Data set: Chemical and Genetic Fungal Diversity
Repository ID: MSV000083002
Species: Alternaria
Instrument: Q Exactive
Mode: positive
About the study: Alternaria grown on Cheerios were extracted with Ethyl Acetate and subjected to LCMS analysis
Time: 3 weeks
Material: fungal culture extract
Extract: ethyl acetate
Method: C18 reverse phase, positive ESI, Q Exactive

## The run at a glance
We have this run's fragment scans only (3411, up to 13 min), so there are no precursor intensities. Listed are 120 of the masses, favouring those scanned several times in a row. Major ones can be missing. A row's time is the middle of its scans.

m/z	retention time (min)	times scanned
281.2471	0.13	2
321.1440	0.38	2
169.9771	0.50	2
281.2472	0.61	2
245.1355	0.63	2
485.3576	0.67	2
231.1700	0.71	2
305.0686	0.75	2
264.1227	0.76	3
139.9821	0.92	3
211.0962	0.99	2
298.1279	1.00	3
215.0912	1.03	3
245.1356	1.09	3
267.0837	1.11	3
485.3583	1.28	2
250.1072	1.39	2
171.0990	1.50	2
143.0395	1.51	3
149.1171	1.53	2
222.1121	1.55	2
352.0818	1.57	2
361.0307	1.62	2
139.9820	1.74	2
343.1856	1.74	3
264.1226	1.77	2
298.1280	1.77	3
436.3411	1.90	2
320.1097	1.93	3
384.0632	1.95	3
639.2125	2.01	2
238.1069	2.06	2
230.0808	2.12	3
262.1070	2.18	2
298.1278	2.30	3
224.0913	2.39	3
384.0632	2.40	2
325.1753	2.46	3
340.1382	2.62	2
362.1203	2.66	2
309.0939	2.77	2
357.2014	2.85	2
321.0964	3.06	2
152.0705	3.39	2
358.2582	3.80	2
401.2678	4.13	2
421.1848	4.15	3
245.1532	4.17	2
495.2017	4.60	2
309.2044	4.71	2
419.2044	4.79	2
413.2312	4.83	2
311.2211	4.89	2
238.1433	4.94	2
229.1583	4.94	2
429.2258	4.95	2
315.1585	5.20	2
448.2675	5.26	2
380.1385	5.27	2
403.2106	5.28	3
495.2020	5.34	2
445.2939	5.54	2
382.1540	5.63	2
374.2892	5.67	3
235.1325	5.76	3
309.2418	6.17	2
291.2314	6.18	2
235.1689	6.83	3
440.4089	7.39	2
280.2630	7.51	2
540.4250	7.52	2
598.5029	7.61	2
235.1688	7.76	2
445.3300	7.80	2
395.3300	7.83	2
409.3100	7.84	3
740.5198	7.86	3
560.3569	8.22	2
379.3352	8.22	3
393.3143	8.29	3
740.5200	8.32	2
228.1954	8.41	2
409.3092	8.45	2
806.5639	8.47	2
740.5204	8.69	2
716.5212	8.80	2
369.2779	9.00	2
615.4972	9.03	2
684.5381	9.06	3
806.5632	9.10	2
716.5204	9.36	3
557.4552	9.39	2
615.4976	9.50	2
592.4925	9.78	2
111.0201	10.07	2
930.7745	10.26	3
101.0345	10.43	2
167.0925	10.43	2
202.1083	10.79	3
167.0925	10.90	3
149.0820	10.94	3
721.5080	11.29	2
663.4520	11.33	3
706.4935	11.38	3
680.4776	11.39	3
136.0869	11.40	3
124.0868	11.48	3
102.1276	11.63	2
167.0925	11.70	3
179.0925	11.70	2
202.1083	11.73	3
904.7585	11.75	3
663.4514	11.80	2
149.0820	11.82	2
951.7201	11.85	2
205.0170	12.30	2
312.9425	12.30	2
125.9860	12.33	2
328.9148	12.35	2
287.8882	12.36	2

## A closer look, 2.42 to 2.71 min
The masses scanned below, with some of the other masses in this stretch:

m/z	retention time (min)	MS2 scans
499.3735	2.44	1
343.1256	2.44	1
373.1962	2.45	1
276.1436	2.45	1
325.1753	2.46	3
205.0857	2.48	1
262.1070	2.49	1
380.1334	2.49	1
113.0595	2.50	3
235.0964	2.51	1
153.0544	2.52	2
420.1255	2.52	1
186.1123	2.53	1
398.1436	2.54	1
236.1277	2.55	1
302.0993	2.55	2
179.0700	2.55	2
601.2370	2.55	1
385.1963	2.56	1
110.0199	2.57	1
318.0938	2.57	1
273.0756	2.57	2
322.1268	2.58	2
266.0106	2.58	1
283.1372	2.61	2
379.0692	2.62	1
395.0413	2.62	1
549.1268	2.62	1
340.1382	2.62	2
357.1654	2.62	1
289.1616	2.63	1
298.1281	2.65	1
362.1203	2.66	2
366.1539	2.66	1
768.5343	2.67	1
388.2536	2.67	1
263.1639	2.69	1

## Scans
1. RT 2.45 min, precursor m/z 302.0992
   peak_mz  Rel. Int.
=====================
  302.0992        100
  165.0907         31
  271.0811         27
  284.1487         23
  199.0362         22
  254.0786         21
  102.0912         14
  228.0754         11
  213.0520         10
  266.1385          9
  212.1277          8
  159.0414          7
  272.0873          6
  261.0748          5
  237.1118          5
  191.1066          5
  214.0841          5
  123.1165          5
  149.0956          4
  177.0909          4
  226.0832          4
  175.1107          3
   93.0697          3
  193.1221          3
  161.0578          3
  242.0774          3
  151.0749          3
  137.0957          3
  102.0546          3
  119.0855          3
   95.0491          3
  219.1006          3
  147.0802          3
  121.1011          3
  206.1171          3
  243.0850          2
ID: Ion C14H17NNaO5+, likely [M+Na]+ of C14H17NO5; structure open. A better scan would help confirm this.
Peak assignments:
  302.0992 C14H17NNaO5+ precursor
  271.0811 C13H14NNaO4+•
  261.0748 C14H13O5+
  254.0786 C13H13NNaO3+ (CH4O2 lost)
  237.1118 C13H17O4+ (CNNaO lost)
  228.0754 C12H13NaO3+•
  226.0832 C12H13NNaO2+ (C2H4O3 lost)
  219.1006 C13H15O3+ (CH2NNaO2 lost)
  214.0841 C11H13NNaO2+ (C3H4O3 lost)
  213.0520 C11H10NaO3+ (C3H7NO2 lost)
  206.1171 C12H16NO2+ (C2HNaO3 lost)
  199.0362 C10H8NaO3+
  193.1221 C12H17O2+
  191.1066 C12H15O2+
  177.0909 C11H13O2+
  175.1107 C12H15O+
  165.0907 C10H13O2+
  161.0578 C8H10NaO2+
  159.0414 C8H8NaO2+
  151.0749 C9H11O2+
  149.0956 C10H13O+
  147.0802 C10H11O+
  137.0957 C9H13O+
  123.1165 C9H15+
  119.0855 C9H11+
  102.0912 C5H12NO+
  102.0546 C4H8NO2+
  95.0491 C6H7O+
  93.0697 C7H9+
Candidates for C14H17NO5 [M+Na]+, with the chance of each:
  C=C1C(O)C2(C(=O)N1OC)C(=CCC)C=CC(=O)C2O 0.19
  CCC=C1C=CC(=O)C(O)C12C(=O)N(OC)C1(C)OC21 0.07
  C=C1C2OC3(O)CC4OC3C2(C(=O)N1OC)C4C=CC 0.03
  not listed 0.71

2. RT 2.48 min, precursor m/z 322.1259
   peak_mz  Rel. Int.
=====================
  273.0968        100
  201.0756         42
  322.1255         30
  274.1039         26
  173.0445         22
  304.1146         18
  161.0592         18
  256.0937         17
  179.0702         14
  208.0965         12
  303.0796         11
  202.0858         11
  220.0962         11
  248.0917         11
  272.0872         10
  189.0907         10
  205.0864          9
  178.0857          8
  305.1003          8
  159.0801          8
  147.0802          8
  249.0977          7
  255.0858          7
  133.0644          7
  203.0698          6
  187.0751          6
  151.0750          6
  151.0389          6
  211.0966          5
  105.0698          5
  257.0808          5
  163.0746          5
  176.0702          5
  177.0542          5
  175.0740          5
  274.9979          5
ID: Ion formula probably C14H21NNaO6+. A better scan would help confirm this.
Peak assignments:
  322.1255 C14H21NNaO6+ precursor
  304.1146 C14H19NNaO5+ (H2O lost)
  274.1039 C13H17NNaO4+ (CH4O2 lost)
  255.0858 C12H15O6+ (C2H6NNa lost)
  248.0917 C13H14NO4+
  220.0962 C12H14NO3+
  211.0966 C11H15O4+
  208.0965 C11H14NO3+
  205.0864 C12H13O3+
  203.0698 C12H11O3+
  202.0858 C12H12NO2+
  201.0756 C9H13O5+
  189.0907 C12H13O2+
  187.0751 C12H11O2+
  179.0702 C10H11O3+
  178.0857 C10H12NO2+
  177.0542 C10H9O3+
  176.0702 C10H10NO2+
  173.0445 C7H9O5+
  163.0746 C10H11O2+
  161.0592 C10H9O2+
  159.0801 C11H11O+
  151.0750 C9H11O2+
  151.0389 C8H7O3+
  147.0802 C10H11O+
  133.0644 C9H9O+
  105.0698 C8H9+

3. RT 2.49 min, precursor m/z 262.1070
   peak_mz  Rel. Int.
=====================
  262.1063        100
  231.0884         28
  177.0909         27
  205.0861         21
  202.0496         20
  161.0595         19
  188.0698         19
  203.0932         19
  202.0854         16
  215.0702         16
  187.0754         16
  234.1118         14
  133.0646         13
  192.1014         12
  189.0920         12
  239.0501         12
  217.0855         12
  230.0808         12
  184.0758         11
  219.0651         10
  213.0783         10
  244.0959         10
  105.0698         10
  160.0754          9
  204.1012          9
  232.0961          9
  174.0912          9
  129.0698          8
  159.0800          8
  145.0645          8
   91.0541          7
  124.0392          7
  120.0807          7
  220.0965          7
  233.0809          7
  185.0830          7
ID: C14H16NO4+ fits the precursor's mass; [M+H]+ of C14H15NO4. Structure not assigned.
Peak assignments:
  262.1063 C14H16NO4+ precursor
  244.0959 C14H14NO3+ (H2O lost)
  234.1118 C13H16NO3+ (CO lost)
  233.0809 C13H13O4+ (CH3N lost)
  232.0961 C13H14NO3+ (CH2O lost)
  231.0884 C13H13NO3+•
  230.0808 C13H12NO3+ (CH4O lost)
  220.0965 C12H14NO3+ (C2H2O lost)
  219.0651 C12H11O4+ (C2H5N lost)
  217.0855 C13H13O3+ (CH3NO lost)
  215.0702 C13H11O3+ (CH5NO lost)
  213.0783 C13H11NO2+•
  205.0861 C12H13O3+ (C2H3NO lost)
  204.1012 C12H14NO2+ (C2H2O2 lost)
  203.0932 C12H13NO2+•
  202.0854 C12H12NO2+ (C2H4O2 lost)
  202.0496 C11H8NO3+ (C3H8O lost)
  192.1014 C11H14NO2+ (C3H2O2 lost)
  188.0698 C11H10NO2+ (C3H6O2 lost)
  187.0754 C12H11O2+ (C2H5NO2 lost)
  185.0830 C12H11NO+•
  184.0758 C12H10NO+ (C2H6O3 lost)
  177.0909 C11H13O2+ (C3H3NO2 lost)
  174.0912 C11H12NO+ (C3H4O3 lost)
  161.0595 C10H9O2+
  160.0754 C10H10NO+
  159.0800 C11H11O+
  145.0645 C10H9O+
  133.0646 C9H9O+
  129.0698 C10H9+
  124.0392 C6H6NO2+
  120.0807 C8H10N+
  105.0698 C8H9+
  91.0541 C7H7+

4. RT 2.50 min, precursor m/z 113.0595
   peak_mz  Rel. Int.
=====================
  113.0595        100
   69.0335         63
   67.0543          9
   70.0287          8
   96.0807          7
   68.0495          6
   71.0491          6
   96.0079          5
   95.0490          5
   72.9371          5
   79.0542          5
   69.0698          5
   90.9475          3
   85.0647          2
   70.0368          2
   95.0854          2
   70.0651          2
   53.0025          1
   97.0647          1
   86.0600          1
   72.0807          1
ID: Composition C6H9O2+; not identified further.
Peak assignments:
  113.0595 C6H9O2+ precursor
  95.0490 C6H7O+ (H2O lost)
  71.0491 C4H7O+ (C2H2O lost)
  69.0698 C5H9+ (CO2 lost)
  69.0335 C4H5O+ (C2H4O lost)
  67.0543 C5H7+ (CH2O2 lost)
Candidates for C6H10O3 [M+H-H2O]+, with the chance of each:
  (Hydroxyethyl)methacrylate, C=C(C)C(=O)OCCO 0.14
  not listed 0.86

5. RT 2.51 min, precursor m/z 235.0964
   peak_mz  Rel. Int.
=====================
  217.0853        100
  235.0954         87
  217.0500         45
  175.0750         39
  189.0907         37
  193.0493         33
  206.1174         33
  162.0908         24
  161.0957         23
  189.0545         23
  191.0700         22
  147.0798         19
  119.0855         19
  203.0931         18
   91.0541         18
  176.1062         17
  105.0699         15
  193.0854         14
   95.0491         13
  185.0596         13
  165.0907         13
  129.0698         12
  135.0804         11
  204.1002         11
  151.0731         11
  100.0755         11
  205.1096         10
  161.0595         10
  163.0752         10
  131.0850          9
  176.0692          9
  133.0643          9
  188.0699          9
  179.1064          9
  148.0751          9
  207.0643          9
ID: Composition C13H15O4+; not identified further.
Peak assignments:
  235.0954 C13H15O4+ precursor
  217.0853 C13H13O3+ (H2O lost)
  207.0643 C11H11O4+ (C2H4 lost)
  193.0854 C11H13O3+ (C2H2O lost)
  193.0493 C10H9O4+ (C3H6 lost)
  191.0700 C11H11O3+ (C2H4O lost)
  189.0907 C12H13O2+ (CH2O2 lost)
  189.0545 C11H9O3+ (C2H6O lost)
  185.0596 C12H9O2+
  179.1064 C11H15O2+ (C2O2 lost)
  175.0750 C11H11O2+ (C2H4O2 lost)
  165.0907 C10H13O2+ (C3H2O2 lost)
  163.0752 C10H11O2+ (C3H4O2 lost)
  161.0957 C11H13O+ (C2H2O3 lost)
  161.0595 C10H9O2+ (C3H6O2 lost)
  147.0798 C10H11O+ (C3H4O3 lost)
  135.0804 C9H11O+
  133.0643 C9H9O+
  131.0850 C10H11+
  129.0698 C10H9+
  119.0855 C9H11+
  105.0699 C8H9+
  95.0491 C6H7O+
  91.0541 C7H7+

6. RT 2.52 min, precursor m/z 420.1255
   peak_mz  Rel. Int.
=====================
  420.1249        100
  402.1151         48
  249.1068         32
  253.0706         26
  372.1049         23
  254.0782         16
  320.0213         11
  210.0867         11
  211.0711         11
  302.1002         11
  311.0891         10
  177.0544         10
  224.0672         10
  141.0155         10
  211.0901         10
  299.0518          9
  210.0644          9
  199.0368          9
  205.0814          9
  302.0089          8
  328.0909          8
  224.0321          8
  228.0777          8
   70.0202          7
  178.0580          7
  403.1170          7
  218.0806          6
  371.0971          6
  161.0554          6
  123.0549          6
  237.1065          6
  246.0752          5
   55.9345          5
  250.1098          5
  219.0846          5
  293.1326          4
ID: Ion C18H23NNaO9+, likely [M+Na]+ of C18H23NO9; structure open. Another ion of the same compound would help confirm this.
Peak assignments:
  420.1249 C18H23NNaO9+ precursor
  402.1151 C18H21NNaO8+ (H2O lost)
  372.1049 C17H19NNaO7+ (CH4O2 lost)
  328.0909 C16H17NaO6+•
  311.0891 C16H16NaO5+
  302.1002 C14H17NNaO5+
  299.0518 C14H12NaO6+
  254.0782 C13H13NNaO3+
  253.0706 C12H13O6+
  246.0752 C13H12NO4+
  224.0672 C12H11NNaO2+
  224.0321 C11H7NNaO3+
  218.0806 C12H12NO3+
  210.0644 C12H11NaO2+•
  199.0368 C10H8NaO3+
  177.0544 C10H9O3+
  141.0155 C4H6NaO4+

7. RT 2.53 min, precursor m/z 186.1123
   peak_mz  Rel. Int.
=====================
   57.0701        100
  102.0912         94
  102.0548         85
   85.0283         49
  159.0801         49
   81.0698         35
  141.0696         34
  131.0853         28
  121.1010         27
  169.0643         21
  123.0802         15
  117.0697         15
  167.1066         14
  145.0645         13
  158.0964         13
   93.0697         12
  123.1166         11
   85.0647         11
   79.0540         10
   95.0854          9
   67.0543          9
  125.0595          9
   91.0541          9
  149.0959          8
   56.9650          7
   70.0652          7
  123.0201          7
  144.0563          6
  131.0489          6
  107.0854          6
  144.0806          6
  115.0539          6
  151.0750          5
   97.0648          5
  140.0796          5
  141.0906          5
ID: Ion C9H16NO3+, likely [M+H]+ of C9H15NO3; structure open.
Peak assignments:
  151.0750 C9H11O2+ (H2O + NH3 lost)
  141.0906 C8H13O2+ (CH3NO lost)
  125.0595 C7H9O2+ (C2H7NO lost)
  123.0802 C8H11O+ (CH5NO2 lost)
  115.0539 C9H7+
  107.0854 C8H11+ (CH5NO3 lost)
  102.0912 C5H12NO+ (C4H4O2 lost)
  102.0548 C4H8NO2+ (C5H8O lost)
  97.0648 C6H9O+ (C3H7NO2 lost)
  95.0854 C7H11+ (C2H5NO3 lost)
  93.0697 C7H9+ (C2H7NO3 lost)
  91.0541 C7H7+
  85.0647 C5H9O+
  85.0283 C4H5O2+
  81.0698 C6H9+
  79.0540 C6H7+
  70.0652 C4H8N+
  67.0543 C5H7+
  57.0701 C4H9+
Candidates for C9H15NO3 [M+H]+, with the chance of each:
  CC(=O)CC(=O)NC(=O)CC(C)C (in silico) 0.07
  2-methyl-N-(3-oxobutanoyl)butanamide, CCC(C)C(=O)NC(=O)CC(C)=O 0.06
  N-(3-oxobutanoyl)pentanamide, CCCCC(=O)NC(=O)CC(C)=O 0.04
  not listed 0.83

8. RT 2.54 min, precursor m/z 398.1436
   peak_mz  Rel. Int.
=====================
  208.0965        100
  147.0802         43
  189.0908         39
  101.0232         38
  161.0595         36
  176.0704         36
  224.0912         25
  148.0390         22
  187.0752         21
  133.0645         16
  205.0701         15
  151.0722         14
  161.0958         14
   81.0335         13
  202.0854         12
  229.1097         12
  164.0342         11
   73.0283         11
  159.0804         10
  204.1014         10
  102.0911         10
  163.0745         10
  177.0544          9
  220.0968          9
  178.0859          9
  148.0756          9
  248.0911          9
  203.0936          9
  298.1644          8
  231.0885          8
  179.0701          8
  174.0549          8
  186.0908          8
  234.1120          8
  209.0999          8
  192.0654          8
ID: Appears at about the same time as scan 6, and together they fit one molecule, C18H23NO9, as [M+Na]+ there and [M+H]+ here. The ion is then C18H24NO9+.
Peak assignments:
  298.1644 C15H24NO5+ (C3O4 lost)
  248.0911 C13H14NO4+
  234.1120 C13H16NO3+
  229.1097 C14H15NO2+•
  224.0912 C11H14NO4+
  220.0968 C12H14NO3+
  208.0965 C11H14NO3+
  205.0701 C8H13O6+
  204.1014 C12H14NO2+
  202.0854 C12H12NO2+
  192.0654 C10H10NO3+
  189.0908 C12H13O2+
  187.0752 C12H11O2+
  186.0908 C12H12NO+
  179.0701 C10H11O3+
  178.0859 C10H12NO2+
  177.0544 C10H9O3+
  176.0704 C10H10NO2+
  174.0549 C10H8NO2+
  164.0342 C8H6NO3+
  163.0745 C10H11O2+
  161.0958 C11H13O+
  161.0595 C10H9O2+
  159.0804 C11H11O+
  148.0756 C9H10NO+
  148.0390 C8H6NO2+
  147.0802 C10H11O+
  133.0645 C9H9O+
  102.0911 C5H12NO+
  101.0232 C4H5O3+
  81.0335 C5H5O+
  73.0283 C3H5O2+

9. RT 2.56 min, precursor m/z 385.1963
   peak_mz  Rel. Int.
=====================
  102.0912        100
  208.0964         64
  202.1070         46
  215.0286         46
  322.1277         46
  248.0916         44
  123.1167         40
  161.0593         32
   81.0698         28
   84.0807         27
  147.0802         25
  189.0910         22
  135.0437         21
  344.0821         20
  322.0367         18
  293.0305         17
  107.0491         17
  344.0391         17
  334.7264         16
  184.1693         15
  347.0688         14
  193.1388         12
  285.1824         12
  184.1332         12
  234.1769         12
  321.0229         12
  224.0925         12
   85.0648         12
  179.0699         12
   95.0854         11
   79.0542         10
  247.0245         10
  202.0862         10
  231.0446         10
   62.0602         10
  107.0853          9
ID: By mass alone: 123.1167 C9H15+, 107.0853 C8H11+, 107.0491 C7H7O+, 102.0912 C5H12NO+, 95.0854 C7H11+, 85.0648 C5H9O+, 84.0807 C5H10N+, 81.0698 C6H9+, 79.0542 C6H7+, 62.0602 C2H8NO+. Possible markers: 84.0807 (lysine or pipecolate immonium). Tentative formulas, best first: C18H29N2O7+ 0.22. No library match.

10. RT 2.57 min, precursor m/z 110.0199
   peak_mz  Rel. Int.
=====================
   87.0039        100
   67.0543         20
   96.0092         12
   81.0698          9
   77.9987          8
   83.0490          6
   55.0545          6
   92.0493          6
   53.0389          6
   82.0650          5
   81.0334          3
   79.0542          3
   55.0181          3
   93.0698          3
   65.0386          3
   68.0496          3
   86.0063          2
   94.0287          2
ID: Formula: undetermined. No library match.

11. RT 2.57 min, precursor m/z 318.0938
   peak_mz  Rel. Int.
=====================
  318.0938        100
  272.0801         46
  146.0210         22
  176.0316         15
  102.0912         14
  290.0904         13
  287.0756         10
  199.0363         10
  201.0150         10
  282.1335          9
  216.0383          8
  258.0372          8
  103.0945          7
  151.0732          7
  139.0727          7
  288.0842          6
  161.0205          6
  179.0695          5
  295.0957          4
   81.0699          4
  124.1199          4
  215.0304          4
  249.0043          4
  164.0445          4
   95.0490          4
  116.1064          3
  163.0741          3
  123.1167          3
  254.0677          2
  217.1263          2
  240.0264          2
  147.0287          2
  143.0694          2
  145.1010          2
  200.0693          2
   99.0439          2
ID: Ion formula probably C14H17NNaO6+. A better scan would help confirm this.
Peak assignments:
  318.0938 C14H17NNaO6+ precursor
  288.0842 C13H15NNaO5+ (CH2O lost)
  287.0756 C13H14NNaO5+•
  258.0372 C11H9NNaO5+ (C3H8O lost)
  216.0383 C10H9NaO4+•
  215.0304 C10H8NaO4+
  201.0150 C9H6NaO4+
  199.0363 C10H8NaO3+
  179.0695 C10H11O3+
  176.0316 C7H7NNaO3+
  161.0205 C7H6NaO3+
  151.0732 C7H12NaO2+
  147.0287 C5H7O5+
  146.0210 C6H5NNaO2+
  145.1010 C11H13+
  143.0694 C7H11O3+
  139.0727 C6H12NaO2+
  123.1167 C9H15+
  116.1064 C6H14NO+
  102.0912 C5H12NO+
  99.0439 C5H7O2+
  95.0490 C6H7O+
  81.0699 C6H9+

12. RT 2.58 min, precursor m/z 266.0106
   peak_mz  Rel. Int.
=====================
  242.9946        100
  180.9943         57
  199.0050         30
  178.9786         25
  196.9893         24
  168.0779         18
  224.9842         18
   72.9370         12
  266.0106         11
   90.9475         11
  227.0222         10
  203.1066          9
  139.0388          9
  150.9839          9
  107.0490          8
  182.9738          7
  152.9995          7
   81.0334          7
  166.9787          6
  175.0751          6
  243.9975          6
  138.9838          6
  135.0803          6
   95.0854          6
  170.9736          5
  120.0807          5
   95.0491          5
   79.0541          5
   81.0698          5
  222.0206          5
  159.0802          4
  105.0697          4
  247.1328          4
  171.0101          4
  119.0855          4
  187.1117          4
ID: Likely iron adduct ion: FeC10H12NO4+.

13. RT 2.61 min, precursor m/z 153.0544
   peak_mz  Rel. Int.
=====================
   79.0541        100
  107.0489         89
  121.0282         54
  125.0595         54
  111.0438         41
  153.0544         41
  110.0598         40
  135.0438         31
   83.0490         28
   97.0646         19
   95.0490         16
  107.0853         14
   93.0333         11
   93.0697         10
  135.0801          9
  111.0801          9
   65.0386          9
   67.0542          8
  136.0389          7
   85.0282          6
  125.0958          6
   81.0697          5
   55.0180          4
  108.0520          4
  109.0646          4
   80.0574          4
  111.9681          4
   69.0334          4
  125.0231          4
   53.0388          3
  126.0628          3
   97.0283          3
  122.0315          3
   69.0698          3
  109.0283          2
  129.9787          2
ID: Composition C8H9O3+; not identified further.
Peak assignments:
  153.0544 C8H9O3+ precursor
  135.0438 C8H7O2+ (H2O lost)
  125.0595 C7H9O2+ (CO lost)
  121.0282 C7H5O2+ (CH4O lost)
  111.0438 C6H7O2+ (C2H2O lost)
  107.0489 C7H7O+ (CH2O2 lost)
  97.0646 C6H9O+ (C2O2 lost)
  95.0490 C6H7O+ (C2H2O2 lost)
  93.0333 C6H5O+ (C2H4O2 lost)
  85.0282 C4H5O2+ (C4H4O lost)
  83.0490 C5H7O+ (C3H2O2 lost)
  81.0697 C6H9+ (C2O3 lost)
  79.0541 C6H7+ (C2H2O3 lost)
  67.0542 C5H7+ (C3H2O3 lost)
  65.0386 C5H5+ (C3H4O3 lost)
  55.0180 C3H3O+ (C5H6O2 lost)

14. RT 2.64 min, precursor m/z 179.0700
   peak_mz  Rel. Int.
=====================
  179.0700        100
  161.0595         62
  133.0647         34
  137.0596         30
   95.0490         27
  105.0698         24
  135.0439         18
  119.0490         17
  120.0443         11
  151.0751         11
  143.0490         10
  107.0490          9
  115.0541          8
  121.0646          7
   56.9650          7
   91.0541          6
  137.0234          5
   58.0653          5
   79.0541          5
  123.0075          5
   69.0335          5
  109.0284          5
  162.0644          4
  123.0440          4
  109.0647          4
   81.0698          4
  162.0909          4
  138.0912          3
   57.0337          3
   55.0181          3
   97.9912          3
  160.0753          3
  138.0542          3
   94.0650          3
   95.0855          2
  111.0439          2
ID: Composition C10H11O3+; not identified further.
Peak assignments:
  179.0700 C10H11O3+ precursor
  161.0595 C10H9O2+ (H2O lost)
  151.0751 C9H11O2+ (CO lost)
  143.0490 C10H7O+ (2 H2O lost)
  137.0596 C8H9O2+ (C2H2O lost)
  137.0234 C7H5O3+ (C3H6 lost)
  135.0439 C8H7O2+ (C2H4O lost)
  133.0647 C9H9O+ (CH2O2 lost)
  123.0440 C7H7O2+ (C3H4O lost)
  121.0646 C8H9O+ (C2H2O2 lost)
  119.0490 C8H7O+ (C2H4O2 lost)
  115.0541 C9H7+ (CH2O2 + H2O lost)
  109.0647 C7H9O+ (C3H2O2 lost)
  109.0284 C6H5O2+ (C4H6O lost)
  107.0490 C7H7O+ (C3H4O2 lost)
  105.0698 C8H9+ (C2H2O3 lost)
  95.0490 C6H7O+ (C4H4O2 lost)
  91.0541 C7H7+ (C3H4O3 lost)
  81.0698 C6H9+ (C4H2O3 lost)
  79.0541 C6H7+
  69.0335 C4H5O+
  57.0337 C3H5O+
  55.0181 C3H3O+

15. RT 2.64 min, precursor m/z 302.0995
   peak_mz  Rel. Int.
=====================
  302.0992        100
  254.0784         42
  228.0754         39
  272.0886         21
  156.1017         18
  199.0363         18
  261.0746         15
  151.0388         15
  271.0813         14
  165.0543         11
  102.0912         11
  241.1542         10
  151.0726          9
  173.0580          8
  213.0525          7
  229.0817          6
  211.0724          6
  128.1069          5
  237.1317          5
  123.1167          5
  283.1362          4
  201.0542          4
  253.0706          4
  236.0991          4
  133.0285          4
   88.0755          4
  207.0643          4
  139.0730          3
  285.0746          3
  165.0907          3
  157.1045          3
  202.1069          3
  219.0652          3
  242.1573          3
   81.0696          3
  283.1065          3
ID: Ion C14H17NNaO5+, likely [M+Na]+ of C14H17NO5; structure open.
Peak assignments:
  302.0992 C14H17NNaO5+ precursor
  272.0886 C13H15NNaO4+ (CH2O lost)
  271.0813 C13H14NNaO4+•
  261.0746 C14H13O5+
  254.0784 C13H13NNaO3+ (CH4O2 lost)
  228.0754 C12H13NaO3+•
  219.0652 C12H11O4+ (C2H6NNaO lost)
  213.0525 C11H10NaO3+ (C3H7NO2 lost)
  211.0724 C12H12NaO2+ (C2H5NO3 lost)
  207.0643 C11H11O4+ (C3H6NNaO lost)
  201.0542 C12H9O3+
  199.0363 C10H8NaO3+
  173.0580 C9H10NaO2+
  165.0907 C10H13O2+
  165.0543 C9H9O3+
  156.1017 C8H14NO2+
  151.0726 C7H12NaO2+
  151.0388 C8H7O3+
  139.0730 C6H12NaO2+
  133.0285 C8H5O2+
  128.1069 C7H14NO+
  123.1167 C9H15+
  102.0912 C5H12NO+
  88.0755 C4H10NO+
  81.0696 C6H9+
Candidates for C14H17NO5 [M+Na]+, with the chance of each:
  C=C1C(O)C2(C(=O)N1OC)C(=CCC)C=CC(=O)C2O 0.24
  CCC=C1C=CC(=O)C(O)C12C(=O)N(OC)C1(C)OC21 0.08
  C=C1C2OC3(O)CC4OC3C2(C(=O)N1OC)C4C=CC 0.03
  not listed 0.65

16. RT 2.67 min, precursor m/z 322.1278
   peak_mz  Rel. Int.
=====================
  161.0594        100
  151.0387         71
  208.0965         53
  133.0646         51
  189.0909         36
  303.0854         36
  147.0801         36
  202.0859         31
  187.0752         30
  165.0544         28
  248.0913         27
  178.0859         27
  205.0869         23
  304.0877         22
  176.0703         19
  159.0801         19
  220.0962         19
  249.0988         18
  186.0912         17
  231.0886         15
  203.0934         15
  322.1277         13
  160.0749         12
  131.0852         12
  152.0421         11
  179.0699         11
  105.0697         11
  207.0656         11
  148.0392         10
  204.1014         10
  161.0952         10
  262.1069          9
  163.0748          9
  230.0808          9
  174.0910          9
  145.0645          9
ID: Composition C16H20NO6+; not identified further.
Peak assignments:
  322.1277 C16H20NO6+ precursor
  262.1069 C14H16NO4+ (C2H4O2 lost)
  249.0988 C13H15NO4+•
  248.0913 C13H14NO4+ (C3H6O2 lost)
  231.0886 C13H13NO3+•
  230.0808 C13H12NO3+ (C3H8O3 lost)
  220.0962 C12H14NO3+
  208.0965 C11H14NO3+
  207.0656 C11H11O4+
  204.1014 C12H14NO2+
  203.0934 C12H13NO2+•
  202.0859 C12H12NO2+
  189.0909 C12H13O2+
  187.0752 C12H11O2+
  186.0912 C12H12NO+
  179.0699 C10H11O3+
  178.0859 C10H12NO2+
  176.0703 C10H10NO2+
  174.0910 C11H12NO+
  165.0544 C9H9O3+
  163.0748 C10H11O2+
  161.0952 C11H13O+
  161.0594 C10H9O2+
  160.0749 C10H10NO+
  159.0801 C11H11O+
  151.0387 C8H7O3+
  148.0392 C8H6NO2+
  147.0801 C10H11O+
  145.0645 C10H9O+
  133.0646 C9H9O+
  131.0852 C10H11+
  105.0697 C8H9+

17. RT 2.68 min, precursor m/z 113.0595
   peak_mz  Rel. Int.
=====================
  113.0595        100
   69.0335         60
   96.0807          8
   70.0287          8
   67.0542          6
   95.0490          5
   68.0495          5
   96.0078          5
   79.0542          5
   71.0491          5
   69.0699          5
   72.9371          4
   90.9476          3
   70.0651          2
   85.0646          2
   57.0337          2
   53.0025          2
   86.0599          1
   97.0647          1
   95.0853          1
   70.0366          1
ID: Composition C6H9O2+; not identified further.
Peak assignments:
  113.0595 C6H9O2+ precursor
  95.0490 C6H7O+ (H2O lost)
  71.0491 C4H7O+ (C2H2O lost)
  69.0699 C5H9+ (CO2 lost)
  69.0335 C4H5O+ (C2H4O lost)
  67.0542 C5H7+ (CH2O2 lost)
Candidates for C6H10O3 [M+H-H2O]+, with the chance of each:
  (Hydroxyethyl)methacrylate, C=C(C)C(=O)OCCO 0.38
  not listed 0.62

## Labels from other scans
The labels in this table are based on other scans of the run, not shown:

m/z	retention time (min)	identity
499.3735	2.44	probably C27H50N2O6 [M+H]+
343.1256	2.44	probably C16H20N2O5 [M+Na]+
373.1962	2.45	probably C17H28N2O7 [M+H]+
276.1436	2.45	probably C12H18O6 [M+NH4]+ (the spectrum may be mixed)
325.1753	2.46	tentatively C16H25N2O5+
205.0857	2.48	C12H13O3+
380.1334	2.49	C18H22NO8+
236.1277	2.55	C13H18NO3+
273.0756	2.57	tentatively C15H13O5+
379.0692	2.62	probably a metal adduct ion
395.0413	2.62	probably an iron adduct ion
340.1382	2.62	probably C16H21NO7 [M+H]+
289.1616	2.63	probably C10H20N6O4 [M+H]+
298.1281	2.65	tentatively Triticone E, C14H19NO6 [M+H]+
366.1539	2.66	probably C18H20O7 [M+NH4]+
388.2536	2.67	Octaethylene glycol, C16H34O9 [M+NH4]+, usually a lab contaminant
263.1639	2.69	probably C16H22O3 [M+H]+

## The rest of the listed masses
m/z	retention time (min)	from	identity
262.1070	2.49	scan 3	probably C14H15NO4 [M+H]+
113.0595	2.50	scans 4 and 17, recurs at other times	C6H9O2+ (perhaps background, or a peak's tail)
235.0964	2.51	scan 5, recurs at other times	C13H15O4+ (perhaps background, or a peak's tail)
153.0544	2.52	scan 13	C8H9O3+
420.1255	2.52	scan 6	probably C18H23NO9 [M+Na]+
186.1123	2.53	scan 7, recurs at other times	probably C9H15NO3 [M+H]+ (perhaps background, or a peak's tail)
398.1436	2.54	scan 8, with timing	probably [M+H]+ of the molecule that gives 420.1255 (C18H23NO9)
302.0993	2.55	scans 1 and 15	probably C14H17NO5 [M+Na]+
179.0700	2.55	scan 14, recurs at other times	C10H11O3+ (perhaps background, or a peak's tail)
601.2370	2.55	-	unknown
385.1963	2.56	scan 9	unknown
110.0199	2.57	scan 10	unknown
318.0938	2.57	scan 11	tentatively C14H17NNaO6+
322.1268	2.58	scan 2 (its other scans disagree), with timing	tentatively C14H21NNaO6+, though it may just be [M+H-H2O]+ of the molecule that gives 340.1382 (C16H21NO7)
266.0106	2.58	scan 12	probably an iron adduct ion
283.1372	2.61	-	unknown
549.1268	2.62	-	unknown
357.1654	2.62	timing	probably [M+NH4]+ of the molecule that gives 340.1382 (C16H21NO7)
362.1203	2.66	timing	probably [M+Na]+ of the molecule that gives 340.1382 (C16H21NO7)
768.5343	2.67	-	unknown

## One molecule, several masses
- At 2.52 min, 2 masses probably come from one molecule, C18H23NO9: 420.1255 [M+Na]+ and 398.1436 [M+H]+.
- At 2.62 min, 3 masses probably come from one molecule, C16H21NO7: 340.1382 [M+H]+, 362.1203 [M+Na]+ and 357.1654 [M+NH4]+.